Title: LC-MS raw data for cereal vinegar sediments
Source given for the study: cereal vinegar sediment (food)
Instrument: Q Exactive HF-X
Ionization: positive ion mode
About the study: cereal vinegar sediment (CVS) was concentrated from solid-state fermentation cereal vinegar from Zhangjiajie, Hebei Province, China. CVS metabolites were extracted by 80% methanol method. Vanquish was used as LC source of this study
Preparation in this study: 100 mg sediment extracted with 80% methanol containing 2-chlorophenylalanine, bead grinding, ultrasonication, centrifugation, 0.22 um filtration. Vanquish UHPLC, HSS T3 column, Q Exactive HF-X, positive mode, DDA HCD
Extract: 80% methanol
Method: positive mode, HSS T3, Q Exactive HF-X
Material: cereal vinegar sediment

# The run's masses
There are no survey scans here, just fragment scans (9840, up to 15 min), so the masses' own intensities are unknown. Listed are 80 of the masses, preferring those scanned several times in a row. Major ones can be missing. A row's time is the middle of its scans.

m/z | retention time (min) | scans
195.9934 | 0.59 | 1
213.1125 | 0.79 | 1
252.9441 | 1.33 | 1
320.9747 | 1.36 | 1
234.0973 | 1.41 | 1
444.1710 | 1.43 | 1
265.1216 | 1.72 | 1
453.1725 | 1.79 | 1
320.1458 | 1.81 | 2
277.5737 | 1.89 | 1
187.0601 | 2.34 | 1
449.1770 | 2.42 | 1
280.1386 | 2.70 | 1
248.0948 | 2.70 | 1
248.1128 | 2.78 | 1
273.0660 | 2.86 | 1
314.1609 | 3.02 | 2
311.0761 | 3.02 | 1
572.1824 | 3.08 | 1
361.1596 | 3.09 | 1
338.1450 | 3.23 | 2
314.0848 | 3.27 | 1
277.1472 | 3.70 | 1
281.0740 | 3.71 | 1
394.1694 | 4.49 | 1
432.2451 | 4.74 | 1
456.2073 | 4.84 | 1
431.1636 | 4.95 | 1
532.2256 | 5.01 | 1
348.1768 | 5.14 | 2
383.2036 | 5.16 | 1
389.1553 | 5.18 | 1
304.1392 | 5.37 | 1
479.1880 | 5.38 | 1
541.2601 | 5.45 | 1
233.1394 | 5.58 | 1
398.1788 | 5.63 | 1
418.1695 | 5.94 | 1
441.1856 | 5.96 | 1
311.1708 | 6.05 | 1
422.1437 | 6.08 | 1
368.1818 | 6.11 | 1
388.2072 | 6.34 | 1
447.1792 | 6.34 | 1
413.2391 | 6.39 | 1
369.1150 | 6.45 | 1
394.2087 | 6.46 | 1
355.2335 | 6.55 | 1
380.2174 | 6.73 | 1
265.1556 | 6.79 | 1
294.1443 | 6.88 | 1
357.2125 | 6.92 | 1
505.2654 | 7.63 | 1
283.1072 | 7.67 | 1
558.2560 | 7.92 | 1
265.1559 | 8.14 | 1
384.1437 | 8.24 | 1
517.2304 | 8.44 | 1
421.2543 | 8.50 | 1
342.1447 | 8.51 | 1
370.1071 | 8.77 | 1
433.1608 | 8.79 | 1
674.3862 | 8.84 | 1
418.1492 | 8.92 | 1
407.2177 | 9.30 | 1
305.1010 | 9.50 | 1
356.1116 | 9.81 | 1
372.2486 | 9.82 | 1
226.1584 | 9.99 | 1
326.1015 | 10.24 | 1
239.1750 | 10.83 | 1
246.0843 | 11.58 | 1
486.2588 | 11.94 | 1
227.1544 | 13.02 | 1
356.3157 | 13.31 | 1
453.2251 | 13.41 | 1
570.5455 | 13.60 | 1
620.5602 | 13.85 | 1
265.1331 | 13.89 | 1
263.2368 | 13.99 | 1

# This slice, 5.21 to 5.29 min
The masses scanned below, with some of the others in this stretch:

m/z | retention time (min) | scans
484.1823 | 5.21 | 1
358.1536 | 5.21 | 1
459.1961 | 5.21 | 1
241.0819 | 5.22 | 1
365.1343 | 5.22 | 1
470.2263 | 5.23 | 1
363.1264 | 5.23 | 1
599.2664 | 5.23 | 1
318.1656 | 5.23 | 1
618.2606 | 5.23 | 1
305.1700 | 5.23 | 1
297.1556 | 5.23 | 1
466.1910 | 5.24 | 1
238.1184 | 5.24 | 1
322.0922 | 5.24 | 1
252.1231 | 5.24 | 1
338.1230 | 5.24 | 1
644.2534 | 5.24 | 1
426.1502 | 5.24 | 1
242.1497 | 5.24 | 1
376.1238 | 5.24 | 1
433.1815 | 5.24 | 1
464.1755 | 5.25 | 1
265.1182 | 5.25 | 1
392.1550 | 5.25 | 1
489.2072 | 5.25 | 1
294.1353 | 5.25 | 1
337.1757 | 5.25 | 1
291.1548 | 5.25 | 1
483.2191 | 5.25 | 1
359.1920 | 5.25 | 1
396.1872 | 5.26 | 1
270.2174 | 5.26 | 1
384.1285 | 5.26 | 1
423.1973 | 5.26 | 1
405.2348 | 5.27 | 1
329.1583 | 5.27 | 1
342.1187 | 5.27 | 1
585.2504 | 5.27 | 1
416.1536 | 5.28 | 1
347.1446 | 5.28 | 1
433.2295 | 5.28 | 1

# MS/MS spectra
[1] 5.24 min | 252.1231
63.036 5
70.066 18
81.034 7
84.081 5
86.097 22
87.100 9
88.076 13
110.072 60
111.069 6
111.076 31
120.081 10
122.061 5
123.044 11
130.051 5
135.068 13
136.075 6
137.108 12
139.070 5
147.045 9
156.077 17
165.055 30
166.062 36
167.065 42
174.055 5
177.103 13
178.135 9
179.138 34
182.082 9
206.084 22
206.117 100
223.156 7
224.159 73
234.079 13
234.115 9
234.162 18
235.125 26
Tentative composition C13H18NO4+.

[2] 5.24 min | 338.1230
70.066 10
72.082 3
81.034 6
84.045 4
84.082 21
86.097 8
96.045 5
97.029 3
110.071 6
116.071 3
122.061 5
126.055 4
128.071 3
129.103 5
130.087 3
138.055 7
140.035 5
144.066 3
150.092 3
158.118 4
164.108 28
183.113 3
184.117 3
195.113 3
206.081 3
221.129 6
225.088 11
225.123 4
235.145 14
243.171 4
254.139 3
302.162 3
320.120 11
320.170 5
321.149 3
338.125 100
By mass alone: 164.108 C10H14NO+, 158.118 C8H16NO2+, 150.092 C9H12NO+, 144.066 C6H10NO3+, 140.035 C6H6NO3+, 138.055 C7H8NO2+, 130.087 C6H12NO2+, 129.103 C6H13N2O+, 128.071 C6H10NO2+, 126.055 C6H8NO2+, 122.061 C7H8NO+, 116.071 C5H10NO2+, 110.071 C5H8N3+, 97.029 C5H5O2+, 96.045 C5H6NO+, 86.097 C5H12N+, 84.082 C5H10N+, 84.045 C4H6NO+, 81.034 C5H5O+, 70.066 C4H8N+.

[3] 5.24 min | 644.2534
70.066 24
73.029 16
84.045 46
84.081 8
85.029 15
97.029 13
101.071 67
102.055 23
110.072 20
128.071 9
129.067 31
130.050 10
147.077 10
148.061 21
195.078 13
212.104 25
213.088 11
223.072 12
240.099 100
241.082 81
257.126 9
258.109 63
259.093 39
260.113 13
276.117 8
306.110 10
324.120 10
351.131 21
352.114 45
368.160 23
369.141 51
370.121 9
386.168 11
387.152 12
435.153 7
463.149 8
Tentative composition C25H38N7O13+.
Peak formulas, by exact mass: 370.121 C10H20N5O10+ | 324.120 C14H18N3O6+ | 306.110 C14H16N3O5+ | 276.117 C5H18N5O8+ | 259.093 C10H15N2O6+ | 258.109 C10H16N3O5+ | 257.126 C10H17N4O4+ | 241.082 C10H13N2O5+ | 240.099 C10H14N3O4+ | 223.072 C10H11N2O4+ | 212.104 C9H14N3O3+ | 195.078 C9H11N2O3+ | 147.077 C5H11N2O3+ | 130.050 C5H8NO3+ | 129.067 C5H9N2O2+ | 128.071 C6H10NO2+ | 110.072 C5H8N3+ | 102.055 C4H8NO2+ | 101.071 C4H9N2O+ | 97.029 C5H5O2+ | 85.029 C4H5O2+ | 84.081 C5H10N+ | 84.045 C4H6NO+ | 73.029 C3H5O2+ | 70.066 C4H8N+

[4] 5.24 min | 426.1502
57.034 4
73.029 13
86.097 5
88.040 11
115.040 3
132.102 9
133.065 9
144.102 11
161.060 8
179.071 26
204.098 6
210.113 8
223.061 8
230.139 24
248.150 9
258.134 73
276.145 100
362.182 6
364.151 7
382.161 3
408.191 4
Ranked ion formulas (unconfirmed): C18H24N3O9+ 0.70. If right, neutral C18H23N3O9, [M+H]+. Assuming C18H24N3O9+: fragment formulas: 364.151 C17H22N3O6+, 258.134 C12H20NO5+, 230.139 C11H20NO4+, 223.061 C11H11O5+, 210.113 C11H16NO3+, 204.098 C7H14N3O4+, 179.071 C10H11O3+, 161.060 C10H9O2+, 144.102 C7H14NO2+, 133.065 C9H9O+, 132.102 C6H14NO2+, 88.040 C3H6NO2+, 86.097 C5H12N+, 73.029 C3H5O2+, 57.034 C3H5O+.

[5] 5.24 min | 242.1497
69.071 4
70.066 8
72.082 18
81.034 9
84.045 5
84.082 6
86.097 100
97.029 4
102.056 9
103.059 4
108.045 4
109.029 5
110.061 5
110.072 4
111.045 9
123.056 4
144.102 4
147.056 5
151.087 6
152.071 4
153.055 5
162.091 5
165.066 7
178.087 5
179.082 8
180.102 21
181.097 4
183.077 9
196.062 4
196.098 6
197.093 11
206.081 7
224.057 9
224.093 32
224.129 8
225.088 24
Neutral losses: C2H7N to 197.093. By mass alone: 151.087 C8H11N2O+, 111.045 C6H7O2+, 102.056 C4H8NO2+, 86.097 C5H12N+, 84.082 C5H10N+, 81.034 C5H5O+, 72.082 C4H10N+, 70.066 C4H8N+.

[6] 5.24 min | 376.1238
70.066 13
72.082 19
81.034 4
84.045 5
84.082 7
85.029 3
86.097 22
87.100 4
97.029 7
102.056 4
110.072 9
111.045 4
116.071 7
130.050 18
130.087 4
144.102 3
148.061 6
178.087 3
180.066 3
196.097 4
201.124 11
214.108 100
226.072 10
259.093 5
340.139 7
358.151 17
Tentative composition C15H22NO10+. The call may need more than this one scan.
Peak formulas, by exact mass: 226.072 C10H12NO5+ | 214.108 C10H16NO4+ | 196.097 C10H14NO3+ | 97.029 C5H5O2+

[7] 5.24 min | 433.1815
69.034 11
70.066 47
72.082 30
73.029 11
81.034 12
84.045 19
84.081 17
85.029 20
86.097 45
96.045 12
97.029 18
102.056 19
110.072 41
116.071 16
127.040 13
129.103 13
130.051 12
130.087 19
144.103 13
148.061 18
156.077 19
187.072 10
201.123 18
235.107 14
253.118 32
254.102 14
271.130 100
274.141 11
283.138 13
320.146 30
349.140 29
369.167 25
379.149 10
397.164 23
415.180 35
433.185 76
Neutral losses: 2 H2O to 397.164, CH2O2 + H2O to 369.167, C6H10O5 to 271.130. By mass alone: 156.077 C6H10N3O2+, 148.061 C5H10NO4+, 144.103 C7H14NO2+, 130.087 C6H12NO2+, 130.051 C5H8NO3+, 129.103 C6H13N2O+, 127.040 C6H7O3+, 116.071 C5H10NO2+, 110.072 C5H8N3+, 102.056 C4H8NO2+, 97.029 C5H5O2+, 96.045 C5H6NO+, 86.097 C5H12N+, 85.029 C4H5O2+, 84.081 C5H10N+, 84.045 C4H6NO+, 81.034 C5H5O+, 73.029 C3H5O2+, 72.082 C4H10N+, 70.066 C4H8N+, 69.034 C4H5O+.

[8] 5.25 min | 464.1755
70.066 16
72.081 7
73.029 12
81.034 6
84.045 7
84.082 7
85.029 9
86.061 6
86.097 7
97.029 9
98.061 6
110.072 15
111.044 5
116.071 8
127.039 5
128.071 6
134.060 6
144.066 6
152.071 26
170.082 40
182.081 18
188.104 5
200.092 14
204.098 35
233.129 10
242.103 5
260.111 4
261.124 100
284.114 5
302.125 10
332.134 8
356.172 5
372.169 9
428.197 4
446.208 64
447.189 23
Likely formula C19H29NO12 ([M+H]+, ion C19H30NO12+).

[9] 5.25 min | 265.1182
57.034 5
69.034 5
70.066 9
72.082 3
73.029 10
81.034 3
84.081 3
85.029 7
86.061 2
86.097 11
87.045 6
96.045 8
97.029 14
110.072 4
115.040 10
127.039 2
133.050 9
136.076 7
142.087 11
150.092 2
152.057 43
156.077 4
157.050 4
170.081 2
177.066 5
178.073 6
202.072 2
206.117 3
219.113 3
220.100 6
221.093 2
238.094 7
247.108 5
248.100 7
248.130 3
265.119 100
Ion formula C13H17N2O4+; adduct and structure open.
Peak formulas, by exact mass: 265.119 precursor | 247.108 C13H15N2O3+ loss of H2O | 221.093 C11H13N2O3+ loss of C2H4O | 219.113 C12H15N2O2+ loss of CH2O2 | 177.066 C9H9N2O2+ loss of C4H8O2 | 170.081 C8H12NO3+ loss of C5H5NO | 157.050 C7H9O4+ | 150.092 C9H12NO+ | 142.087 C7H12NO2+ | 136.076 C8H10NO+ | 133.050 C5H9O4+ | 127.039 C6H7O3+ | 115.040 C5H7O3+ | 97.029 C5H5O2+ | 96.045 C5H6NO+ | 87.045 C4H7O2+ | 86.097 C5H12N+ | 86.061 C4H8NO+ | 85.029 C4H5O2+ | 84.081 C5H10N+ | 81.034 C5H5O+ | 73.029 C3H5O2+ | 72.082 C4H10N+ | 70.066 C4H8N+ | 69.034 C4H5O+ | 57.034 C3H5O+

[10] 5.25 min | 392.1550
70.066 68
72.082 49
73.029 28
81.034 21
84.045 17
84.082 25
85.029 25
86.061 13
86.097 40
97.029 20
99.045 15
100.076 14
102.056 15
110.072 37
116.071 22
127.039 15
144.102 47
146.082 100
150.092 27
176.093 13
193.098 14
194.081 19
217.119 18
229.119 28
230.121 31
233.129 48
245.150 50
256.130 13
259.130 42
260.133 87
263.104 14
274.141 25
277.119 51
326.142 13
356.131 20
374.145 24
By mass alone: 150.092 C9H12NO+, 146.082 C6H12NO3+, 144.102 C7H14NO2+, 127.039 C6H7O3+, 116.071 C5H10NO2+, 110.072 C5H8N3+, 102.056 C4H8NO2+, 100.076 C5H10NO+, 99.045 C5H7O2+, 97.029 C5H5O2+, 86.097 C5H12N+, 86.061 C4H8NO+, 85.029 C4H5O2+, 84.082 C5H10N+, 84.045 C4H6NO+, 81.034 C5H5O+, 73.029 C3H5O2+, 72.082 C4H10N+, 70.066 C4H8N+.

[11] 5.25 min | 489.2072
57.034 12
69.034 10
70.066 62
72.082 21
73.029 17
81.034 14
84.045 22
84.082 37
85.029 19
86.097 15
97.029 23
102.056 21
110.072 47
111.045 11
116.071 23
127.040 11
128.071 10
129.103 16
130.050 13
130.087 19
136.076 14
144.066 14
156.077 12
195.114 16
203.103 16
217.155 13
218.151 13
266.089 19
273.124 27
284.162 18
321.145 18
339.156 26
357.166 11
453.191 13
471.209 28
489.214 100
By mass alone: 156.077 C6H10N3O2+, 144.066 C6H10NO3+, 136.076 C8H10NO+, 130.087 C6H12NO2+, 130.050 C5H8NO3+, 129.103 C6H13N2O+, 127.040 C6H7O3+, 116.071 C5H10NO2+, 111.045 C6H7O2+, 110.072 C5H8N3+, 102.056 C4H8NO2+, 97.029 C5H5O2+, 86.097 C5H12N+, 85.029 C4H5O2+, 84.082 C5H10N+, 84.045 C4H6NO+, 81.034 C5H5O+, 73.029 C3H5O2+, 72.082 C4H10N+, 70.066 C4H8N+, 69.034 C4H5O+.

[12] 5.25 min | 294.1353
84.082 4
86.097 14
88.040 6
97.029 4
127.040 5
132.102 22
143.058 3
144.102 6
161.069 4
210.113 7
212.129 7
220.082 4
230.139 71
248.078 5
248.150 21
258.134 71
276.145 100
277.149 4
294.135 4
By mass alone: 144.102 C7H14NO2+, 132.102 C6H14NO2+, 127.040 C6H7O3+, 88.040 C3H6NO2+, 86.097 C5H12N+.

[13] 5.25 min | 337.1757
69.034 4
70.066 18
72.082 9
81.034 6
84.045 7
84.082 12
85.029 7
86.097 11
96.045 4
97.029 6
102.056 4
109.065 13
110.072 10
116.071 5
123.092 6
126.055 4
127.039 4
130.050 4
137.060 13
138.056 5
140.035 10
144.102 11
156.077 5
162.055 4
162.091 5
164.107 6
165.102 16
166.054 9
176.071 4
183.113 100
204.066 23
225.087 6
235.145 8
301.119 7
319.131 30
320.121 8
By mass alone: 144.102 C7H14NO2+, 140.035 C6H6NO3+, 138.056 C7H8NO2+, 123.092 C7H11N2+, 110.072 C5H8N3+, 109.065 C7H9O+, 97.029 C5H5O2+, 86.097 C5H12N+, 85.029 C4H5O2+, 84.082 C5H10N+, 84.045 C4H6NO+, 81.034 C5H5O+, 72.082 C4H10N+, 70.066 C4H8N+.

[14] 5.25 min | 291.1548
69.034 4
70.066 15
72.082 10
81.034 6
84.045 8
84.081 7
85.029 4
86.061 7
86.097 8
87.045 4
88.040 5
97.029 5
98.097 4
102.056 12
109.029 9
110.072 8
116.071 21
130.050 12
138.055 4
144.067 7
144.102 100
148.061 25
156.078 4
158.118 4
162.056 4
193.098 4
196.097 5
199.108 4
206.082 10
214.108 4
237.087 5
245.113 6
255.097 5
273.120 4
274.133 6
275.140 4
Tentative composition C12H23N2O6+.
Peak formulas, by exact mass: 245.113 C10H17N2O5+ loss of C2H6O | 206.082 C11H12NO3+ | 199.108 C9H15N2O3+ loss of C3H8O3 | 196.097 C10H14NO3+ | 193.098 C10H13N2O2+ | 158.118 C8H16NO2+ | 148.061 C5H10NO4+ | 144.102 C7H14NO2+ | 144.067 C6H10NO3+ | 130.050 C5H8NO3+ | 116.071 C5H10NO2+ | 109.029 C6H5O2+ | 102.056 C4H8NO2+ | 98.097 C6H12N+ | 97.029 C5H5O2+ | 88.040 C3H6NO2+ | 86.097 C5H12N+ | 86.061 C4H8NO+ | 84.081 C5H10N+ | 84.045 C4H6NO+ | 81.034 C5H5O+ | 72.082 C4H10N+ | 70.066 C4H8N+ | 69.034 C4H5O+

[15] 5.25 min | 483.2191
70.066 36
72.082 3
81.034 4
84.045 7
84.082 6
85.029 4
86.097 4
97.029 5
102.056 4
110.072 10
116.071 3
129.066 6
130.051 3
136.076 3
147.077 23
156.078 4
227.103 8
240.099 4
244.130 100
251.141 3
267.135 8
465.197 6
By mass alone: 147.077 C5H11N2O3+, 129.066 C5H9N2O2+, 110.072 C5H8N3+, 97.029 C5H5O2+, 84.082 C5H10N+, 84.045 C4H6NO+, 70.066 C4H8N+.

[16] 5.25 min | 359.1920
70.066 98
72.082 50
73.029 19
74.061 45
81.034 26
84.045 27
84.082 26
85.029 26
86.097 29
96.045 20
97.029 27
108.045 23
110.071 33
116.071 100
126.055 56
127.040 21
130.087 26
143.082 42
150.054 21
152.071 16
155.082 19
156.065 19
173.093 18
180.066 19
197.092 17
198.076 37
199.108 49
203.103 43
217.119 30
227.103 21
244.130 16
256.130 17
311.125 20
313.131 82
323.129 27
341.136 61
Tentative composition C15H27N4O6+. This ion alone may not settle the call.
Peak formulas, by exact mass: 256.130 C11H18N3O4+ | 244.130 C10H18N3O4+ | 227.103 C10H15N2O4+ | 217.119 C9H17N2O4+ | 203.103 C8H15N2O4+ | 199.108 C9H15N2O3+ | 198.076 C9H12NO4+ | 197.092 C9H13N2O3+ | 180.066 C9H10NO3+ | 173.093 C7H13N2O3+ | 156.065 C5H8N4O2+• | 155.082 C7H11N2O2+ | 152.071 C8H10NO2+ | 143.082 C6H11N2O2+ | 130.087 C6H12NO2+ | 127.040 C6H7O3+ | 126.055 C6H8NO2+ | 116.071 C5H10NO2+ | 108.045 C6H6NO+ | 97.029 C5H5O2+ | 96.045 C5H6NO+ | 86.097 C5H12N+ | 85.029 C4H5O2+ | 84.082 C5H10N+ | 84.045 C4H6NO+ | 81.034 C5H5O+ | 74.061 C3H8NO+ | 73.029 C3H5O2+ | 72.082 C4H10N+ | 70.066 C4H8N+

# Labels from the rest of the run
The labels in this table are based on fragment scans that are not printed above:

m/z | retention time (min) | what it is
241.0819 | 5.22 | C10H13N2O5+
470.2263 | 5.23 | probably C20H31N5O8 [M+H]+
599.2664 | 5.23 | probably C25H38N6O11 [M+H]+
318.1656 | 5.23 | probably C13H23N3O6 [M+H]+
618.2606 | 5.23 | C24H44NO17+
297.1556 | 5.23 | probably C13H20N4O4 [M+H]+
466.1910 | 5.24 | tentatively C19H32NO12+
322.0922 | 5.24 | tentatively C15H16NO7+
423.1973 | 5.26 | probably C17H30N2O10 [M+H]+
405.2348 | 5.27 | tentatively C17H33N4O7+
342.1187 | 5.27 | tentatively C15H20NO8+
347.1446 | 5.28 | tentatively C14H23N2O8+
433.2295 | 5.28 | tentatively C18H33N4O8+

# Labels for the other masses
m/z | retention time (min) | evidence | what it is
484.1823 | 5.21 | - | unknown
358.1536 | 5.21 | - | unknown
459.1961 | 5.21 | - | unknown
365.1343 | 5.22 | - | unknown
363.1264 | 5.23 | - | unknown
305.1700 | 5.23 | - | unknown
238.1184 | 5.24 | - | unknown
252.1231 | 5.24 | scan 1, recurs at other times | tentatively C13H18NO4+ (perhaps background, or a peak's tail)
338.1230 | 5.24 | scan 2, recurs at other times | unknown (perhaps background, or a peak's tail)
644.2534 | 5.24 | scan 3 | tentatively C25H38N7O13+
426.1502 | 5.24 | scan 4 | unknown
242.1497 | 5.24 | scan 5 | unknown
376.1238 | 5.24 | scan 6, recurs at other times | tentatively C15H22NO10+ (perhaps background, or a peak's tail)
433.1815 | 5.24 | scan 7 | unknown
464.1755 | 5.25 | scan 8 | probably C19H29NO12 [M+H]+
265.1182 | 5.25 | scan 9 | C13H17N2O4+
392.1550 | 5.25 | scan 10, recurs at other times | unknown (perhaps background, or a peak's tail)
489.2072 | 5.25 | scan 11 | unknown
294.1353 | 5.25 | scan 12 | unknown
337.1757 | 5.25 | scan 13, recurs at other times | unknown (perhaps background, or a peak's tail)
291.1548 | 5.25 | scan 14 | tentatively C12H23N2O6+
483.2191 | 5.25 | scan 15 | unknown
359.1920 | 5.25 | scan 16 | tentatively C15H27N4O6+
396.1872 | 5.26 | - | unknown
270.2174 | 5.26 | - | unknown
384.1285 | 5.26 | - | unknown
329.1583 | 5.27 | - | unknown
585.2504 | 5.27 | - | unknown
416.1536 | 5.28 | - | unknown